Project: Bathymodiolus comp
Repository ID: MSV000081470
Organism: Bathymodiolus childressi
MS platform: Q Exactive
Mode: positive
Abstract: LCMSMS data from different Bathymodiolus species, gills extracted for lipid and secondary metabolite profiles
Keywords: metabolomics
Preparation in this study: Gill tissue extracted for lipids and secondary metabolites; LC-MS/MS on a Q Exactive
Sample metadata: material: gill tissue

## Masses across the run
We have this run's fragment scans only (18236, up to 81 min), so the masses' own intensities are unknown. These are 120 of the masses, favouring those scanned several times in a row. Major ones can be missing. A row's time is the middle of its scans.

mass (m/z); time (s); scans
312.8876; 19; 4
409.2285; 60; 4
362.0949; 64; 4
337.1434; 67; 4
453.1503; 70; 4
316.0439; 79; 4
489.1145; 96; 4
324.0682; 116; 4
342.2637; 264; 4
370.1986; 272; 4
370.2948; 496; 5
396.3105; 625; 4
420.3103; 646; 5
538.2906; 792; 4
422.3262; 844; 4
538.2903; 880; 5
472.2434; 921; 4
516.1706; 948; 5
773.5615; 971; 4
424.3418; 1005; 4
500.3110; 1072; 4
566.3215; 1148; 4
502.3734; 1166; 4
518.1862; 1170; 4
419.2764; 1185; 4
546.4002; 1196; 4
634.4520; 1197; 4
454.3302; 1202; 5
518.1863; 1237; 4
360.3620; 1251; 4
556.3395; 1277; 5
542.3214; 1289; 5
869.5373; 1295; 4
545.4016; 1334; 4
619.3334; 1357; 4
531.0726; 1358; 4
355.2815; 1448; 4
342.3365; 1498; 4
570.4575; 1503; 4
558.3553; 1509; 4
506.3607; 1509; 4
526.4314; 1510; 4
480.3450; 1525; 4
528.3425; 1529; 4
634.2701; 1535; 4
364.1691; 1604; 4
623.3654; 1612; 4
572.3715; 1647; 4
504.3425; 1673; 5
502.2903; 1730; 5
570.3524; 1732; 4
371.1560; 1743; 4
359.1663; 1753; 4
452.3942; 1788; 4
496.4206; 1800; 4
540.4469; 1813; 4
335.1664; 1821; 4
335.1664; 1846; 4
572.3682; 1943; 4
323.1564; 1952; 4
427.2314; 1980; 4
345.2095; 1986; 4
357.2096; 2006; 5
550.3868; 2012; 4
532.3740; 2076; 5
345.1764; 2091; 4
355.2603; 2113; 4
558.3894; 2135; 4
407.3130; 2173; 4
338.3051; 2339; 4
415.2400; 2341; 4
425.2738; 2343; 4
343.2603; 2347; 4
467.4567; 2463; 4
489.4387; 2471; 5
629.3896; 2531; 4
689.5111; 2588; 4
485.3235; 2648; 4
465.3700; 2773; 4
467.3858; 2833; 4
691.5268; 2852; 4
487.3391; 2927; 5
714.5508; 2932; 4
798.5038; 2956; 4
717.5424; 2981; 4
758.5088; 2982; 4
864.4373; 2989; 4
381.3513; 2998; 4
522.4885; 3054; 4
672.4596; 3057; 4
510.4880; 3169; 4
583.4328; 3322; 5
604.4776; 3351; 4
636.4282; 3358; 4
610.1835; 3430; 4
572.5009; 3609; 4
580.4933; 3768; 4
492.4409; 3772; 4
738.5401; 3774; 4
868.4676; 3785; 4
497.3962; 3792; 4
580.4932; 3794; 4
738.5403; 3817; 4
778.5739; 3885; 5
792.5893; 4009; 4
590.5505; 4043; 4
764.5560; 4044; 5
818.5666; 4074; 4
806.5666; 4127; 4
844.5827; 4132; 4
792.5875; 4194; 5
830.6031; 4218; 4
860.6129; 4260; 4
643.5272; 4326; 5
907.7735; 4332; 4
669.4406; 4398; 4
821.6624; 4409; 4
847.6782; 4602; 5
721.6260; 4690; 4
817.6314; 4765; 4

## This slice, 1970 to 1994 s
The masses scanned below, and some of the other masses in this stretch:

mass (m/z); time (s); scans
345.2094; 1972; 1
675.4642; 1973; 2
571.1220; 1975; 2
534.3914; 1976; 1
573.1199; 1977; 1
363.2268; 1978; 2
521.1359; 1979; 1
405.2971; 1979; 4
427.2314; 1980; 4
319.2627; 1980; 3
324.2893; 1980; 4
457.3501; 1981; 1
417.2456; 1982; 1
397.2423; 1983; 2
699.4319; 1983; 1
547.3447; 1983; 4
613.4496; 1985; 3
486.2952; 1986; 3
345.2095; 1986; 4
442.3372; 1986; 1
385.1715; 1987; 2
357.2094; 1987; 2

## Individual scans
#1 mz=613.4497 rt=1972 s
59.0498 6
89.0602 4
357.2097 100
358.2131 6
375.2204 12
Ranked ion formulas (unconfirmed): C35H65O6S+ 0.10. By mass alone: 59.0498 C3H7O+.

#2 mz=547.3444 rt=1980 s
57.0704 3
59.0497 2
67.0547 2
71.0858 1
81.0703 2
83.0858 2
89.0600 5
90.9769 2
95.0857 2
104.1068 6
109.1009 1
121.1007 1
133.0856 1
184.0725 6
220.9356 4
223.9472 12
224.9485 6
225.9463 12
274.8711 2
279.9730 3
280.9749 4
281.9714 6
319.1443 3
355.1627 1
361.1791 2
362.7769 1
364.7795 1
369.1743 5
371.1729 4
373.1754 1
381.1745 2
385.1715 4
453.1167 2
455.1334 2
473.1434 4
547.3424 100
By mass alone: 104.1068 C5H14NO+, 95.0857 C7H11+, 89.0600 C4H9O2+, 81.0703 C6H9+, 57.0704 C4H9+. Possible markers: 104.1068 (choline), 89.0600 (polyethylene glycol unit).

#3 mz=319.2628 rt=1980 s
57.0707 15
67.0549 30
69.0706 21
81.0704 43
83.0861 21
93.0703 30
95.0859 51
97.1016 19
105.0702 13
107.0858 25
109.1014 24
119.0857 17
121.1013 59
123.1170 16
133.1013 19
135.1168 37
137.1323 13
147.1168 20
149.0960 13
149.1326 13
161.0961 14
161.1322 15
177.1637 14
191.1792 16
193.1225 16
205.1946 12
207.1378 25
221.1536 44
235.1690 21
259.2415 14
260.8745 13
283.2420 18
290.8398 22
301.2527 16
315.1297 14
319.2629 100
Assigned ions: 121.1013 C9H13+, 95.0859 C7H11+. A weak lead: FA 21:4, C21H34O2, [M+H]+. Confidence 0.51.

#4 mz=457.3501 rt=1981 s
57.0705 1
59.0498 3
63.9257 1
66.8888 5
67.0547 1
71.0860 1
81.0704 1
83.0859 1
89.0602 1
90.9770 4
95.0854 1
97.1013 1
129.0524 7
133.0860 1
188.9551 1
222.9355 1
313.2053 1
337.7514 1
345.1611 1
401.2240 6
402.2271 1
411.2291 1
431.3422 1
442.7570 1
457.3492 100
By mass alone: 81.0704 C6H9+, 71.0860 C5H11+, 67.0547 C5H7+, 59.0498 C3H7O+, 57.0705 C4H9+.

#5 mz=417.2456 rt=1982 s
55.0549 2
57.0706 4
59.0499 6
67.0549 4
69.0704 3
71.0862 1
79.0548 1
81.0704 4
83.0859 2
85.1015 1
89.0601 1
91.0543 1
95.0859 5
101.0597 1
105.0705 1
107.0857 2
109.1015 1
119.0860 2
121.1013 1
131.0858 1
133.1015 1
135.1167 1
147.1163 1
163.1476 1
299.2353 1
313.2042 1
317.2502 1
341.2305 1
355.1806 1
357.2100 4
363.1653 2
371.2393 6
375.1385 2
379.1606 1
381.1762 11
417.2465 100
By mass alone: 95.0859 C7H11+, 81.0704 C6H9+, 69.0704 C5H9+, 67.0549 C5H7+, 59.0499 C3H7O+.

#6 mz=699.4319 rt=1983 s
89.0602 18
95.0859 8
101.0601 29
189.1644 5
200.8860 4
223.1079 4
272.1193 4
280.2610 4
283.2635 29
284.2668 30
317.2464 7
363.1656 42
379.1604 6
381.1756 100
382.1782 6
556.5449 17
By mass alone: 101.0601 C5H9O2+, 95.0859 C7H11+, 89.0602 C4H9O2+. Possible markers: 89.0602 (polyethylene glycol unit).

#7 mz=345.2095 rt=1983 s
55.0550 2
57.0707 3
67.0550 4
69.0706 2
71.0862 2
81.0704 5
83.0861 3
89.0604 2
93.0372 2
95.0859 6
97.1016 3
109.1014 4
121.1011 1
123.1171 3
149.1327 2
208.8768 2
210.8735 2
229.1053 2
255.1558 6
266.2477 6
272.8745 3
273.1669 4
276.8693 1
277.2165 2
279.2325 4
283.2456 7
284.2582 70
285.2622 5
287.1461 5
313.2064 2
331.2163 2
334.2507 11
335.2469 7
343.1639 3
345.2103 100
By mass alone: 109.1014 C8H13+, 95.0859 C7H11+, 81.0704 C6H9+, 67.0550 C5H7+.

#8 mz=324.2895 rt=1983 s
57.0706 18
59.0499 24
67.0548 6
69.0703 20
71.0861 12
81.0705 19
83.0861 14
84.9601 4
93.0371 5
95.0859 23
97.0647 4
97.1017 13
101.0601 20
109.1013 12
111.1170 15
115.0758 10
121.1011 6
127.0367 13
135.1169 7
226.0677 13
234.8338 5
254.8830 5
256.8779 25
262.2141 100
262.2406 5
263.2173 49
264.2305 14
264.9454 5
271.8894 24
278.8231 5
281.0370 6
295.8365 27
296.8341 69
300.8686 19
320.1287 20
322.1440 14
Ion formula probably C20H38NO2+.

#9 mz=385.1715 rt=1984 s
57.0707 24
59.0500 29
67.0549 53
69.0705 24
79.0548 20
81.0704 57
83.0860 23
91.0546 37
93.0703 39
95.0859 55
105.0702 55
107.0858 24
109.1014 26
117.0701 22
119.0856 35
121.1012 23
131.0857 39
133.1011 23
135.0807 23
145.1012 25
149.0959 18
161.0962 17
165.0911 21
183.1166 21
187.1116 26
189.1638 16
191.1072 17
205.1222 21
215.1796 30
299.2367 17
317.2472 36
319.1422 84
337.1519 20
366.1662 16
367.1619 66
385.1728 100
Losses from the precursor: H2O to 367.1619. By mass alone: 131.0857 C10H11+, 105.0702 C8H9+, 95.0859 C7H11+, 81.0704 C6H9+, 67.0549 C5H7+.

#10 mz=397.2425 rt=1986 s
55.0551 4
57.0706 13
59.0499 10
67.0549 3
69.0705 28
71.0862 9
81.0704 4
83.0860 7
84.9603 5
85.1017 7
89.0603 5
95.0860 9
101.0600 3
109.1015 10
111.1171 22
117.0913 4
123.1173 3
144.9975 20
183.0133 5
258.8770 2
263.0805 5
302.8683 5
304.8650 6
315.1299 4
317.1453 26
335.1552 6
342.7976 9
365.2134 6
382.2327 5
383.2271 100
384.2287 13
By mass alone: 111.1171 C8H15+, 109.1015 C8H13+, 95.0860 C7H11+, 71.0862 C5H11+, 69.0705 C5H9+.

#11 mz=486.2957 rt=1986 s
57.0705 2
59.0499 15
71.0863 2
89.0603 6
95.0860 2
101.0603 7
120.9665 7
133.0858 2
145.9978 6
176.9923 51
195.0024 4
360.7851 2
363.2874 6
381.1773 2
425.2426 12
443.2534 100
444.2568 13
Assigned ions: 443.2534 C21H41NaO6P+, 176.9923 C3H7NaO5P+. Ion formula C23H46NNaO6P+; adduct and structure open. Confidence 1.00.

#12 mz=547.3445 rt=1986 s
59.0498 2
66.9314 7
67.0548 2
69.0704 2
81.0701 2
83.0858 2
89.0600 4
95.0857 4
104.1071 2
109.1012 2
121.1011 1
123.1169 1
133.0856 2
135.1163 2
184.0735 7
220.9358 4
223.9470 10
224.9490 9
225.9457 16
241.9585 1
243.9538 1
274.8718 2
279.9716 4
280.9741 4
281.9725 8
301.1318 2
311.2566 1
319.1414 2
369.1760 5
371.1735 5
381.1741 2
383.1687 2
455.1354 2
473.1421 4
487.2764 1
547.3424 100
By mass alone: 95.0857 C7H11+, 89.0600 C4H9O2+, 83.0858 C6H11+, 81.0701 C6H9+, 69.0704 C5H9+. Possible markers: 89.0600 (polyethylene glycol unit).

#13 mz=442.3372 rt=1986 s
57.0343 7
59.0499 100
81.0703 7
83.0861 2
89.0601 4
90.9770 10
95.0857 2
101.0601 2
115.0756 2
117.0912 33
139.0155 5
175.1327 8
Assigned ions: 175.1327 C9H19O3+, 117.0912 C6H13O2+, 59.0499 C3H7O+, 57.0343 C3H5O+. [M+NH4]+ of C21H44O8: PPG (7), CC(O)COC(C)COC(C)COC(C)COC(C)COC(C)COC(C)CO, or an isomer much like it. Confidence 0.92.
Chance of each structure for C21H44O8 [M+NH4]+: 0.34 PPG (7), CC(O)COC(C)COC(C)COC(C)COC(C)COC(C)COC(C)CO; 0.06 CC(O)COCC(C)OCC(C)OCC(C)OCC(C)OCC(C)OCC(C)O; 0.60 none of these

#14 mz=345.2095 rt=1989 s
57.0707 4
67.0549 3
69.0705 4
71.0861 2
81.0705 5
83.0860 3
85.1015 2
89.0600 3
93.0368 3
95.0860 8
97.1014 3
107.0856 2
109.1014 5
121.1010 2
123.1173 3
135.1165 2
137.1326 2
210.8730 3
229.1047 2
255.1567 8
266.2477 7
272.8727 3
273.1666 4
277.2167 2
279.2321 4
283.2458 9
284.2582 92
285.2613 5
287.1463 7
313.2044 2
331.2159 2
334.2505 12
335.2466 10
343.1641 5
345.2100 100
By mass alone: 95.0860 C7H11+, 81.0705 C6H9+.

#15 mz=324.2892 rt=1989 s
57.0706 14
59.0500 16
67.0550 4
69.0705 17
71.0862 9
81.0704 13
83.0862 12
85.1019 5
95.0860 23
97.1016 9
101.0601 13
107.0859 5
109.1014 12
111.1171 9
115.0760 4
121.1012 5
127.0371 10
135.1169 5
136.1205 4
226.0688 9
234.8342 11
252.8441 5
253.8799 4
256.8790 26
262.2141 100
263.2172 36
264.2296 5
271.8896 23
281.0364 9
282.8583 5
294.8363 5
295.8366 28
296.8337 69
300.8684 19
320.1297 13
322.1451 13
Assigned ions: 101.0601 C5H9O2+, 95.0860 C7H11+, 81.0704 C6H9+, 69.0705 C5H9+, 59.0500 C3H7O+, 57.0706 C4H9+. Ion formula probably C20H38NO2+. Much of the strong signal is not assigned to this ion.

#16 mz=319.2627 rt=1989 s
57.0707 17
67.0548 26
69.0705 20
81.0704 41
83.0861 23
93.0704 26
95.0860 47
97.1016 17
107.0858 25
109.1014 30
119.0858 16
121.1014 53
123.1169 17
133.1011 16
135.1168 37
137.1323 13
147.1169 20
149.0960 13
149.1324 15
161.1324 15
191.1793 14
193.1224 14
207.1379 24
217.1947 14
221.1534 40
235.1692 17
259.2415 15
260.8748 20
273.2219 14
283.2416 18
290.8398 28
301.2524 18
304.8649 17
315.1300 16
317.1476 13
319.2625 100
Fragment formulas: 221.1534 C14H21O2+, 135.1168 C10H15+, 121.1014 C9H13+, 109.1014 C8H13+, 95.0860 C7H11+, 81.0704 C6H9+. A weak lead: FA 21:4, C21H34O2, [M+H]+. Confidence 0.51.

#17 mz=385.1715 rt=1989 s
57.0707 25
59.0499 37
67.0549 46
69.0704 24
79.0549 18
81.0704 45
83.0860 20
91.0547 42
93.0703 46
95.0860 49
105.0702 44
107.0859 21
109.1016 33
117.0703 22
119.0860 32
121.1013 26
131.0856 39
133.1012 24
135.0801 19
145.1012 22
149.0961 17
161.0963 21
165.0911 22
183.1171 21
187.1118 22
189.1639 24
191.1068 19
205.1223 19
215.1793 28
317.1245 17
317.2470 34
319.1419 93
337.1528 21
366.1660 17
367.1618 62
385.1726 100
Ranked ion formulas (unconfirmed): C16H25N4O7+ 0.56. Top candidate: [M+H]+ of C16H24N4O7. If C16H25N4O7+: fragments: 367.1618 C16H23N4O6+, 319.1419 C15H19N4O4+, 95.0860 C7H11+. Losses from the precursor: H2O to 367.1618.

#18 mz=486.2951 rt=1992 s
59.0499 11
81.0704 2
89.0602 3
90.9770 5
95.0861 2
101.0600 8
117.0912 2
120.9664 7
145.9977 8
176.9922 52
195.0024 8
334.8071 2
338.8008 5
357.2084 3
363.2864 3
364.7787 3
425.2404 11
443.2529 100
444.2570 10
Peaks explained: 176.9922 C3H7NaO5P+, 101.0600 C5H9O2+, 59.0499 C3H7O+. Ion formula C23H46NNaO6P+; adduct and structure open.

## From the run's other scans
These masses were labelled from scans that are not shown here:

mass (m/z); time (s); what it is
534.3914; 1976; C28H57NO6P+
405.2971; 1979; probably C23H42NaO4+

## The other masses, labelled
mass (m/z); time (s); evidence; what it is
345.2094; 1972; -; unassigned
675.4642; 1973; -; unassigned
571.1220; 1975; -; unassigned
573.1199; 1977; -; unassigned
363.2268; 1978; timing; probably [M+2Na-H]+ of the molecule that gives 319.2627 (tentatively FA 21:4)
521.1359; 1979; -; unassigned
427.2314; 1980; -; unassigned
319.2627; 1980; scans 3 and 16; tentatively FA 21:4, C21H34O2 [M+H]+
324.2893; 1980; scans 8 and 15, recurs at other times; tentatively C20H38NO2+ (perhaps background, or a peak's tail)
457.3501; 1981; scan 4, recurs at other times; unassigned (perhaps background, or a peak's tail)
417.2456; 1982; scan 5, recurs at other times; unassigned (perhaps background, or a peak's tail)
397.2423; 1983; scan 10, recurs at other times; unassigned (perhaps background, or a peak's tail)
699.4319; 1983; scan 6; unassigned
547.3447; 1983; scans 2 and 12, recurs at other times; unassigned (perhaps background, or a peak's tail)
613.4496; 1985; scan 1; unassigned
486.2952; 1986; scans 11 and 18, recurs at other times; C23H46NNaO6P+ (perhaps background, or a peak's tail)
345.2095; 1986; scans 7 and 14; unassigned
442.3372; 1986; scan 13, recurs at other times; PPG (7) or an isomer, C21H44O8 [M+NH4]+, usually a lab contaminant (perhaps background, or a peak's tail)
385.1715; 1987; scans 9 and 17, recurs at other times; unassigned (perhaps background, or a peak's tail)
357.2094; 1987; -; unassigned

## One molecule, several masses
- At 1980 s, 2 masses probably come from one molecule, tentatively FA 21:4 (C21H34O2): 319.2627 [M+H]+ and 363.2268 [M+2Na-H]+.